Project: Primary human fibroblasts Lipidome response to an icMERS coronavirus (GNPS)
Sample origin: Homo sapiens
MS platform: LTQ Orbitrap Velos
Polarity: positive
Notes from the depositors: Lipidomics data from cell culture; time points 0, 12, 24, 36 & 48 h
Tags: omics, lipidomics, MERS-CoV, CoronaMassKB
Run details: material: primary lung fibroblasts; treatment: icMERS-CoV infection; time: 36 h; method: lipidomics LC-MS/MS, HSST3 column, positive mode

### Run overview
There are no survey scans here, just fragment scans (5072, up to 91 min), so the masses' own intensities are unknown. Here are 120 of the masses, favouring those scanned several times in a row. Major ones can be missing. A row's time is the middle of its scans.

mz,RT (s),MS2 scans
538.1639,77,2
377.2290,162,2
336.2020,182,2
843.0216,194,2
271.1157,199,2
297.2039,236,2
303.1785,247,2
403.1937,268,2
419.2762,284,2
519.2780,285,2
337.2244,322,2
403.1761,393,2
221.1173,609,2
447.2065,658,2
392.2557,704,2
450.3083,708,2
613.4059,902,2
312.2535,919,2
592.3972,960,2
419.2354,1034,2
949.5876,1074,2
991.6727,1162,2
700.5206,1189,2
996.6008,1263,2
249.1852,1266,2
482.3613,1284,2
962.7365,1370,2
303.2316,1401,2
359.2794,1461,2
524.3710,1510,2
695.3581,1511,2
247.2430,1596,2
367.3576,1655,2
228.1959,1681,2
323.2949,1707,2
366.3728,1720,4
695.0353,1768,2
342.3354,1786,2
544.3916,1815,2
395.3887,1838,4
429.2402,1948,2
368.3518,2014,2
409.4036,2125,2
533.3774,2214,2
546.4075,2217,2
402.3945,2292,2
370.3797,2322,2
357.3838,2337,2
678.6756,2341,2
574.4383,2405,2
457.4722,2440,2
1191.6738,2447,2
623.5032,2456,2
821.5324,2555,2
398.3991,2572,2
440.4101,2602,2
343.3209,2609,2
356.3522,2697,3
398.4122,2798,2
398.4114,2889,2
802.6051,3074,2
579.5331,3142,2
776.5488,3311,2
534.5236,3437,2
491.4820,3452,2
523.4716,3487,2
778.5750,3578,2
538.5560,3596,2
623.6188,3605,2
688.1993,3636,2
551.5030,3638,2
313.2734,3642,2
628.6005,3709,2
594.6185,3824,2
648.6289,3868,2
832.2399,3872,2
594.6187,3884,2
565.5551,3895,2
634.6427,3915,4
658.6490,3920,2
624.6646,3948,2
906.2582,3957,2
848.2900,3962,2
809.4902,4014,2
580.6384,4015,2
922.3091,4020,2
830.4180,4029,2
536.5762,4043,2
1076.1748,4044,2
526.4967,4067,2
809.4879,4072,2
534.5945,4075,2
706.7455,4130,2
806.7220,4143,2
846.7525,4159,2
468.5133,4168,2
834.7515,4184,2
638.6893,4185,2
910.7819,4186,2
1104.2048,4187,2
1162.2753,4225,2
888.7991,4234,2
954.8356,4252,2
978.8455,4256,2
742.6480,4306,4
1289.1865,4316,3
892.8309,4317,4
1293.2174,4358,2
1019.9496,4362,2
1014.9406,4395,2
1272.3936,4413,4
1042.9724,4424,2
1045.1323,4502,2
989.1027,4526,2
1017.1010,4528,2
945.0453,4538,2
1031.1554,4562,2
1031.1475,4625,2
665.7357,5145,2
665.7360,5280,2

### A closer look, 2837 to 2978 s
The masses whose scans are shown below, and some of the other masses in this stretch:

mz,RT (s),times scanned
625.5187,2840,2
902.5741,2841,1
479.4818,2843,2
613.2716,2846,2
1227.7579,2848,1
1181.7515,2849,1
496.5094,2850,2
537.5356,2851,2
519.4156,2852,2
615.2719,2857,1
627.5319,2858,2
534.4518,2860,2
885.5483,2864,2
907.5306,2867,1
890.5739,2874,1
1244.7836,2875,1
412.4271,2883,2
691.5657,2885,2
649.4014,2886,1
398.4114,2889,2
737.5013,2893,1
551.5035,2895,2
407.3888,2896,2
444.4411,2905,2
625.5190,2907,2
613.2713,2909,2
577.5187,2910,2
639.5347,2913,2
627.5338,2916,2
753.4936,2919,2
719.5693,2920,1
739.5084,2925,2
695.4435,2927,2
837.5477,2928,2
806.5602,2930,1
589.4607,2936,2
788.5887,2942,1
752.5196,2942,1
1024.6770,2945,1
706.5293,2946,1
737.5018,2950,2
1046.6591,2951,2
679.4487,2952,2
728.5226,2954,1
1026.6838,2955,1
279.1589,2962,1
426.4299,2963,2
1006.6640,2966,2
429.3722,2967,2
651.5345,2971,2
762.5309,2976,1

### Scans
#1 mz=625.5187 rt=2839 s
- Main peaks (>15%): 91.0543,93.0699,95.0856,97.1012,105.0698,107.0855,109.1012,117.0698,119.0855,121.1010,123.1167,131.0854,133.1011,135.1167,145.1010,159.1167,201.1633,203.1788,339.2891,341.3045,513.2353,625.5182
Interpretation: Tentative composition C41H69O4+. Class: Glycerolipids.

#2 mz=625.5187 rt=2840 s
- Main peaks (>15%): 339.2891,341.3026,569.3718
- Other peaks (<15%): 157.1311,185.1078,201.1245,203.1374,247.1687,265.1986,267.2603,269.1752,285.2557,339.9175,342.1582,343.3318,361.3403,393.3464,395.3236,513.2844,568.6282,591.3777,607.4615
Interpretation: Assigned ions: 341.3026 C21H41O3+, 339.2891 C21H39O3+, 269.1752 C15H25O4+. Tentative composition C41H69O4+.

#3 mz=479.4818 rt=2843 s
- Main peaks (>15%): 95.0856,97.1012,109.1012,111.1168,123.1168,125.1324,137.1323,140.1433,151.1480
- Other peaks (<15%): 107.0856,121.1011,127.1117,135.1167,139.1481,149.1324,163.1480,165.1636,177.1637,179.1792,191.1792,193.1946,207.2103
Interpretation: Tentative composition C32H63O2+. This scan alone may not settle the call.

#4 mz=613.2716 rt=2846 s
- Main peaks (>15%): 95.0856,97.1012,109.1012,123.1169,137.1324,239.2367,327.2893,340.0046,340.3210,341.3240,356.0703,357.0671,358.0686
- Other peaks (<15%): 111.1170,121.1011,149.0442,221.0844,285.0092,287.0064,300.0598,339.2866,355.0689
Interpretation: Low-mass fragments fit 137.1324 C10H17+, 123.1169 C9H15+, 109.1012 C8H13+, 97.1012 C7H13+, 95.0856 C7H11+. No formula scored well. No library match.

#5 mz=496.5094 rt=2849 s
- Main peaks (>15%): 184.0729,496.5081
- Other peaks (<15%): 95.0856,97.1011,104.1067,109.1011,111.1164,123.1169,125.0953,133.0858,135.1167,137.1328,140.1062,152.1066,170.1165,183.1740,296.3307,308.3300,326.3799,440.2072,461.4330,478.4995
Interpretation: Mass differences fit H2O to 478.4995. Low-mass fragments fit 123.1169 C9H15+, 109.1011 C8H13+, 104.1067 C5H14NO+, 97.1011 C7H13+, 95.0856 C7H11+. Often a marker: 104.1067 (choline); isomers are possible. No formula scored well. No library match.

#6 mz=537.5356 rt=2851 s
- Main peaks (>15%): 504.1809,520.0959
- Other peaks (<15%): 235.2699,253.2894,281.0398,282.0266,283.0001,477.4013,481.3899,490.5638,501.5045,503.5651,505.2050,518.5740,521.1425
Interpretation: Tentative composition C34H69N2O2+. This scan alone may not settle the call. Some main peaks are unassigned, so the spectrum may be mixed.

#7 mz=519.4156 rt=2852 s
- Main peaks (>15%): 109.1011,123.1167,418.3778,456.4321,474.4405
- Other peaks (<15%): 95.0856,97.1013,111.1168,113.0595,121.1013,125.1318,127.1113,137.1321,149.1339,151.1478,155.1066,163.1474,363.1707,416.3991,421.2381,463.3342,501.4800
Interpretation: Low-mass fragments fit 151.1478 C11H19+, 123.1167 C9H15+, 111.1168 C8H15+, 109.1011 C8H13+, 95.0856 C7H11+. No formula scored well. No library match.

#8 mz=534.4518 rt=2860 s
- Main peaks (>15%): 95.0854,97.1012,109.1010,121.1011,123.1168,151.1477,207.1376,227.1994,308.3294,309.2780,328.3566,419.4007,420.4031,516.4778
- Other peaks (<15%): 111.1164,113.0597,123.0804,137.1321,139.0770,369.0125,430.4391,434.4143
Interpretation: Tentative composition C33H60NO4+. This scan alone may not settle the call.

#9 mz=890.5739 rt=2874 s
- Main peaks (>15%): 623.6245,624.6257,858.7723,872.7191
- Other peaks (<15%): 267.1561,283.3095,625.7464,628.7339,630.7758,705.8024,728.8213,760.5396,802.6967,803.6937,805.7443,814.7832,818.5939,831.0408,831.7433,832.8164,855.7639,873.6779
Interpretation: Tentative composition C46H85NO13P+.

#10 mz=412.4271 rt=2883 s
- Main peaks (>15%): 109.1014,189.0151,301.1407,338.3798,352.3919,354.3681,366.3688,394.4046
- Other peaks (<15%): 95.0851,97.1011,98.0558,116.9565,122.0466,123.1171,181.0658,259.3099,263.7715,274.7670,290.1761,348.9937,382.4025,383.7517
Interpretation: Low-mass fragments fit 123.1171 C9H15+, 109.1014 C8H13+, 97.1011 C7H13+, 95.0851 C7H11+. No formula scored well. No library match.

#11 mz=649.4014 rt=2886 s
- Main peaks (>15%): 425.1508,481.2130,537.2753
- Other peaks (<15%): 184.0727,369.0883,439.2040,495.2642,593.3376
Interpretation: Ranked ion formulas (unconfirmed): C40H58O5P+, score 0.18. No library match.

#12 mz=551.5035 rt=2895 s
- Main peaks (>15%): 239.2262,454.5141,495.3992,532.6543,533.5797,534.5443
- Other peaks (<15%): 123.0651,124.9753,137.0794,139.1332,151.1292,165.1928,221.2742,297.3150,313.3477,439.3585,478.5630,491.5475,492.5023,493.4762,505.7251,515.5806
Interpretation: Composition C35H67O4+; not identified further. This scan alone may not settle the call.

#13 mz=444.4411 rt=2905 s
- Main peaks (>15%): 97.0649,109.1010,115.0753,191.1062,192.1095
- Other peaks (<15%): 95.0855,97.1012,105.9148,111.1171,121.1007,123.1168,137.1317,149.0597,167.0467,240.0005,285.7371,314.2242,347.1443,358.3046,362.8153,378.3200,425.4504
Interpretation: Tentative composition C27H58NO3+. This scan alone may not settle the call.

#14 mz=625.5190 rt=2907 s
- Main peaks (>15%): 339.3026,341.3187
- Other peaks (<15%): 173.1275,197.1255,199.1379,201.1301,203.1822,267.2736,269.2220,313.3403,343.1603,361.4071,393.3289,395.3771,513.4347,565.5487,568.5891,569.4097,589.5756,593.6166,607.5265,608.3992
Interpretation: Tentative composition C41H69O4+.

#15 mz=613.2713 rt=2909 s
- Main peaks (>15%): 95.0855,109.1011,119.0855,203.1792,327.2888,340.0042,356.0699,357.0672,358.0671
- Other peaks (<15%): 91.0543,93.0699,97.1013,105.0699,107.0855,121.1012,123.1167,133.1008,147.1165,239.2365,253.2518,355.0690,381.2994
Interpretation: Low-mass fragments fit 123.1167 C9H15+, 119.0855 C9H11+, 109.1011 C8H13+, 97.1013 C7H13+, 95.0855 C7H11+. No formula scored well. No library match.

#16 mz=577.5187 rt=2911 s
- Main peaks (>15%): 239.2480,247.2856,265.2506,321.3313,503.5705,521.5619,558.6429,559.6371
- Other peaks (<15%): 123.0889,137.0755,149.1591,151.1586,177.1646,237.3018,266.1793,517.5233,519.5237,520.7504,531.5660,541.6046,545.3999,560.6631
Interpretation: Composition C37H69O4+; not identified further.

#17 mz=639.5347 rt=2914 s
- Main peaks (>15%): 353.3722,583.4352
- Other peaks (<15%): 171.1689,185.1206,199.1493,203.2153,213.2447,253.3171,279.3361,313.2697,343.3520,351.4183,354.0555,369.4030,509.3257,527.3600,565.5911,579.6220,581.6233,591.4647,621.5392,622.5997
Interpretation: Composition C42H71O4+; not identified further. This scan alone may not settle the call. Some main peaks are unassigned, so the spectrum may be mixed.

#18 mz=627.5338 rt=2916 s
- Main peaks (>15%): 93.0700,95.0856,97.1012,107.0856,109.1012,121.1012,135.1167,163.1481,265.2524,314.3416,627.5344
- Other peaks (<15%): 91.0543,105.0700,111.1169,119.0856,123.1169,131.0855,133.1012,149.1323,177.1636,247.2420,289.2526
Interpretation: Assigned product ions: 121.1012 C9H13+, 95.0856 C7H11+, 93.0700 C7H9+. Tentative composition C41H71O4+.

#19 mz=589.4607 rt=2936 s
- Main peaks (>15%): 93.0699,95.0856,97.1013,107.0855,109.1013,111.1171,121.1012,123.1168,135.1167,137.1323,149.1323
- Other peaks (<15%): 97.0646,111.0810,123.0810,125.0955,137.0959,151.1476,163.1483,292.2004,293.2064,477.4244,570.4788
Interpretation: Low-mass fragments fit 135.1167 C10H15+, 123.1168 C9H15+, 121.1012 C9H13+, 109.1013 C8H13+, 95.0856 C7H11+. Ranked ion formulas (unconfirmed): C40H61O3+, score 0.41. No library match.

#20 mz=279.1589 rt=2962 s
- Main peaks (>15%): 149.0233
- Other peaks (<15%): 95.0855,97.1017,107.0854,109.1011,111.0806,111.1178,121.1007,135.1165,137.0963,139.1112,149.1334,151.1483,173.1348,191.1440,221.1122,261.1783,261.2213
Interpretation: [M+H]+ of C16H22O4; a weak lead is Dibutyl phthalate, CCCCOC(=O)c1ccccc1C(=O)OCCCC or something close to it. Class: Benzene and substituted derivatives.

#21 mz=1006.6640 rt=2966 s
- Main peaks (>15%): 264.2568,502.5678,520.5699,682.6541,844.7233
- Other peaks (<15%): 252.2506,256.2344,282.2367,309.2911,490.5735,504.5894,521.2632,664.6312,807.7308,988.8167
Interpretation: Tentative composition C52H96NO17+. This scan alone may not settle the call. Some main peaks are unassigned, so the spectrum may be mixed.

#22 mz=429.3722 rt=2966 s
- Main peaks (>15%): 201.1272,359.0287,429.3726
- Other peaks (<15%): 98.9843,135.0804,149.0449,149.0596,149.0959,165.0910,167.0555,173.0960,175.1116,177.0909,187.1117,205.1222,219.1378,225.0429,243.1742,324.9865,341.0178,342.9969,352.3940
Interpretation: Likely siloxane background ion.

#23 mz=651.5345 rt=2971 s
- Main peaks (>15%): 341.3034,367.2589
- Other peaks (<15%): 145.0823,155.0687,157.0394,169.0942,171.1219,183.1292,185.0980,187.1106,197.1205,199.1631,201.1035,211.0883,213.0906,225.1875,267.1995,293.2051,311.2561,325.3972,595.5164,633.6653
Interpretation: Ion C43H71O4+, likely [M+H-H2O]+ of C43H72O5; structure open. Class: Glycerolipids. This scan alone may not settle the call.

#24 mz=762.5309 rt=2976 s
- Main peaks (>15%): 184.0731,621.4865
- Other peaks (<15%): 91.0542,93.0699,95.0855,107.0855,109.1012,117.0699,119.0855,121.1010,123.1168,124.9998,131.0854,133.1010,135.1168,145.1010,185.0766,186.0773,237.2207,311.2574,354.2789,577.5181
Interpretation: Ion C40H77NO10P+, likely [M+H]+ of C40H76NO10P; structure open. Class: Glycerophospholipids.

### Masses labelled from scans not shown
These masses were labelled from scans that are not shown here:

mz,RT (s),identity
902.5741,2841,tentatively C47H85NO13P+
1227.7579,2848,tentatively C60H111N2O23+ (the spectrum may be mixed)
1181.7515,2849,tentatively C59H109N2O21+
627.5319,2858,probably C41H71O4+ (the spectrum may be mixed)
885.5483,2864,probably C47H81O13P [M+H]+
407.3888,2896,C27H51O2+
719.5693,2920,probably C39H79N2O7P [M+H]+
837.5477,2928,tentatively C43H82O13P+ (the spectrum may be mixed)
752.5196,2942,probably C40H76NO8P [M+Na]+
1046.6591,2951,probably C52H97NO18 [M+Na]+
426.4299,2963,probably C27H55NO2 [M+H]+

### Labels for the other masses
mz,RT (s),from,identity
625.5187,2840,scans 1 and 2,tentatively C41H69O4+
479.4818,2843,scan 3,tentatively C32H63O2+
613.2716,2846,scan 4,unlabelled
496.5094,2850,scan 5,unlabelled
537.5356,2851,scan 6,tentatively C34H69N2O2+ (the spectrum may be mixed)
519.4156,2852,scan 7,unlabelled
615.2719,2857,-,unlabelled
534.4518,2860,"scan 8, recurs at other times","tentatively C33H60NO4+ (perhaps background, or a peak's tail)"
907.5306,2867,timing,probably [M+Na]+ of the molecule that gives 885.5483 (C47H81O13P)
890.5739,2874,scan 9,tentatively C46H85NO13P+
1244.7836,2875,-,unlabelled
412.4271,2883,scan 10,unlabelled
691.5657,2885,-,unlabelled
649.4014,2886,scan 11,unlabelled
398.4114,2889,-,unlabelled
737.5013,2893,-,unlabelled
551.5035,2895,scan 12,probably C35H67O4+
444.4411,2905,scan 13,tentatively C27H58NO3+
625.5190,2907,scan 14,tentatively C41H69O4+
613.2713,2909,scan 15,unlabelled
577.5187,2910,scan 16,probably C37H69O4+
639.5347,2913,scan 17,probably C42H71O4+ (the spectrum may be mixed)
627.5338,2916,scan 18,tentatively C41H71O4+
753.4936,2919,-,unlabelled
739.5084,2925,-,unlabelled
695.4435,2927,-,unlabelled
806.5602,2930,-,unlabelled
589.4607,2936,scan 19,unlabelled
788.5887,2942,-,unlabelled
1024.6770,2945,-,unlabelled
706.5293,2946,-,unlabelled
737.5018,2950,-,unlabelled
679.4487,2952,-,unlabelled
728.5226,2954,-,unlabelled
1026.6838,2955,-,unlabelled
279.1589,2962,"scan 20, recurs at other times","tentatively Dibutyl phthalate or an isomer, C16H22O4 [M+H]+, usually a lab contaminant (perhaps background, or a peak's tail)"
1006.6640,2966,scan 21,tentatively C52H96NO17+ (the spectrum may be mixed)
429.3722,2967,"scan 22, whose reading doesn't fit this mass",unlabelled
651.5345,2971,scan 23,probably C43H72O5 [M+H-H2O]+
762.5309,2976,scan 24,probably C40H76NO10P [M+H]+

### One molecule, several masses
- At 2864 s, 2 masses probably come from one molecule, C47H81O13P: 885.5483 [M+H]+ and 907.5306 [M+Na]+.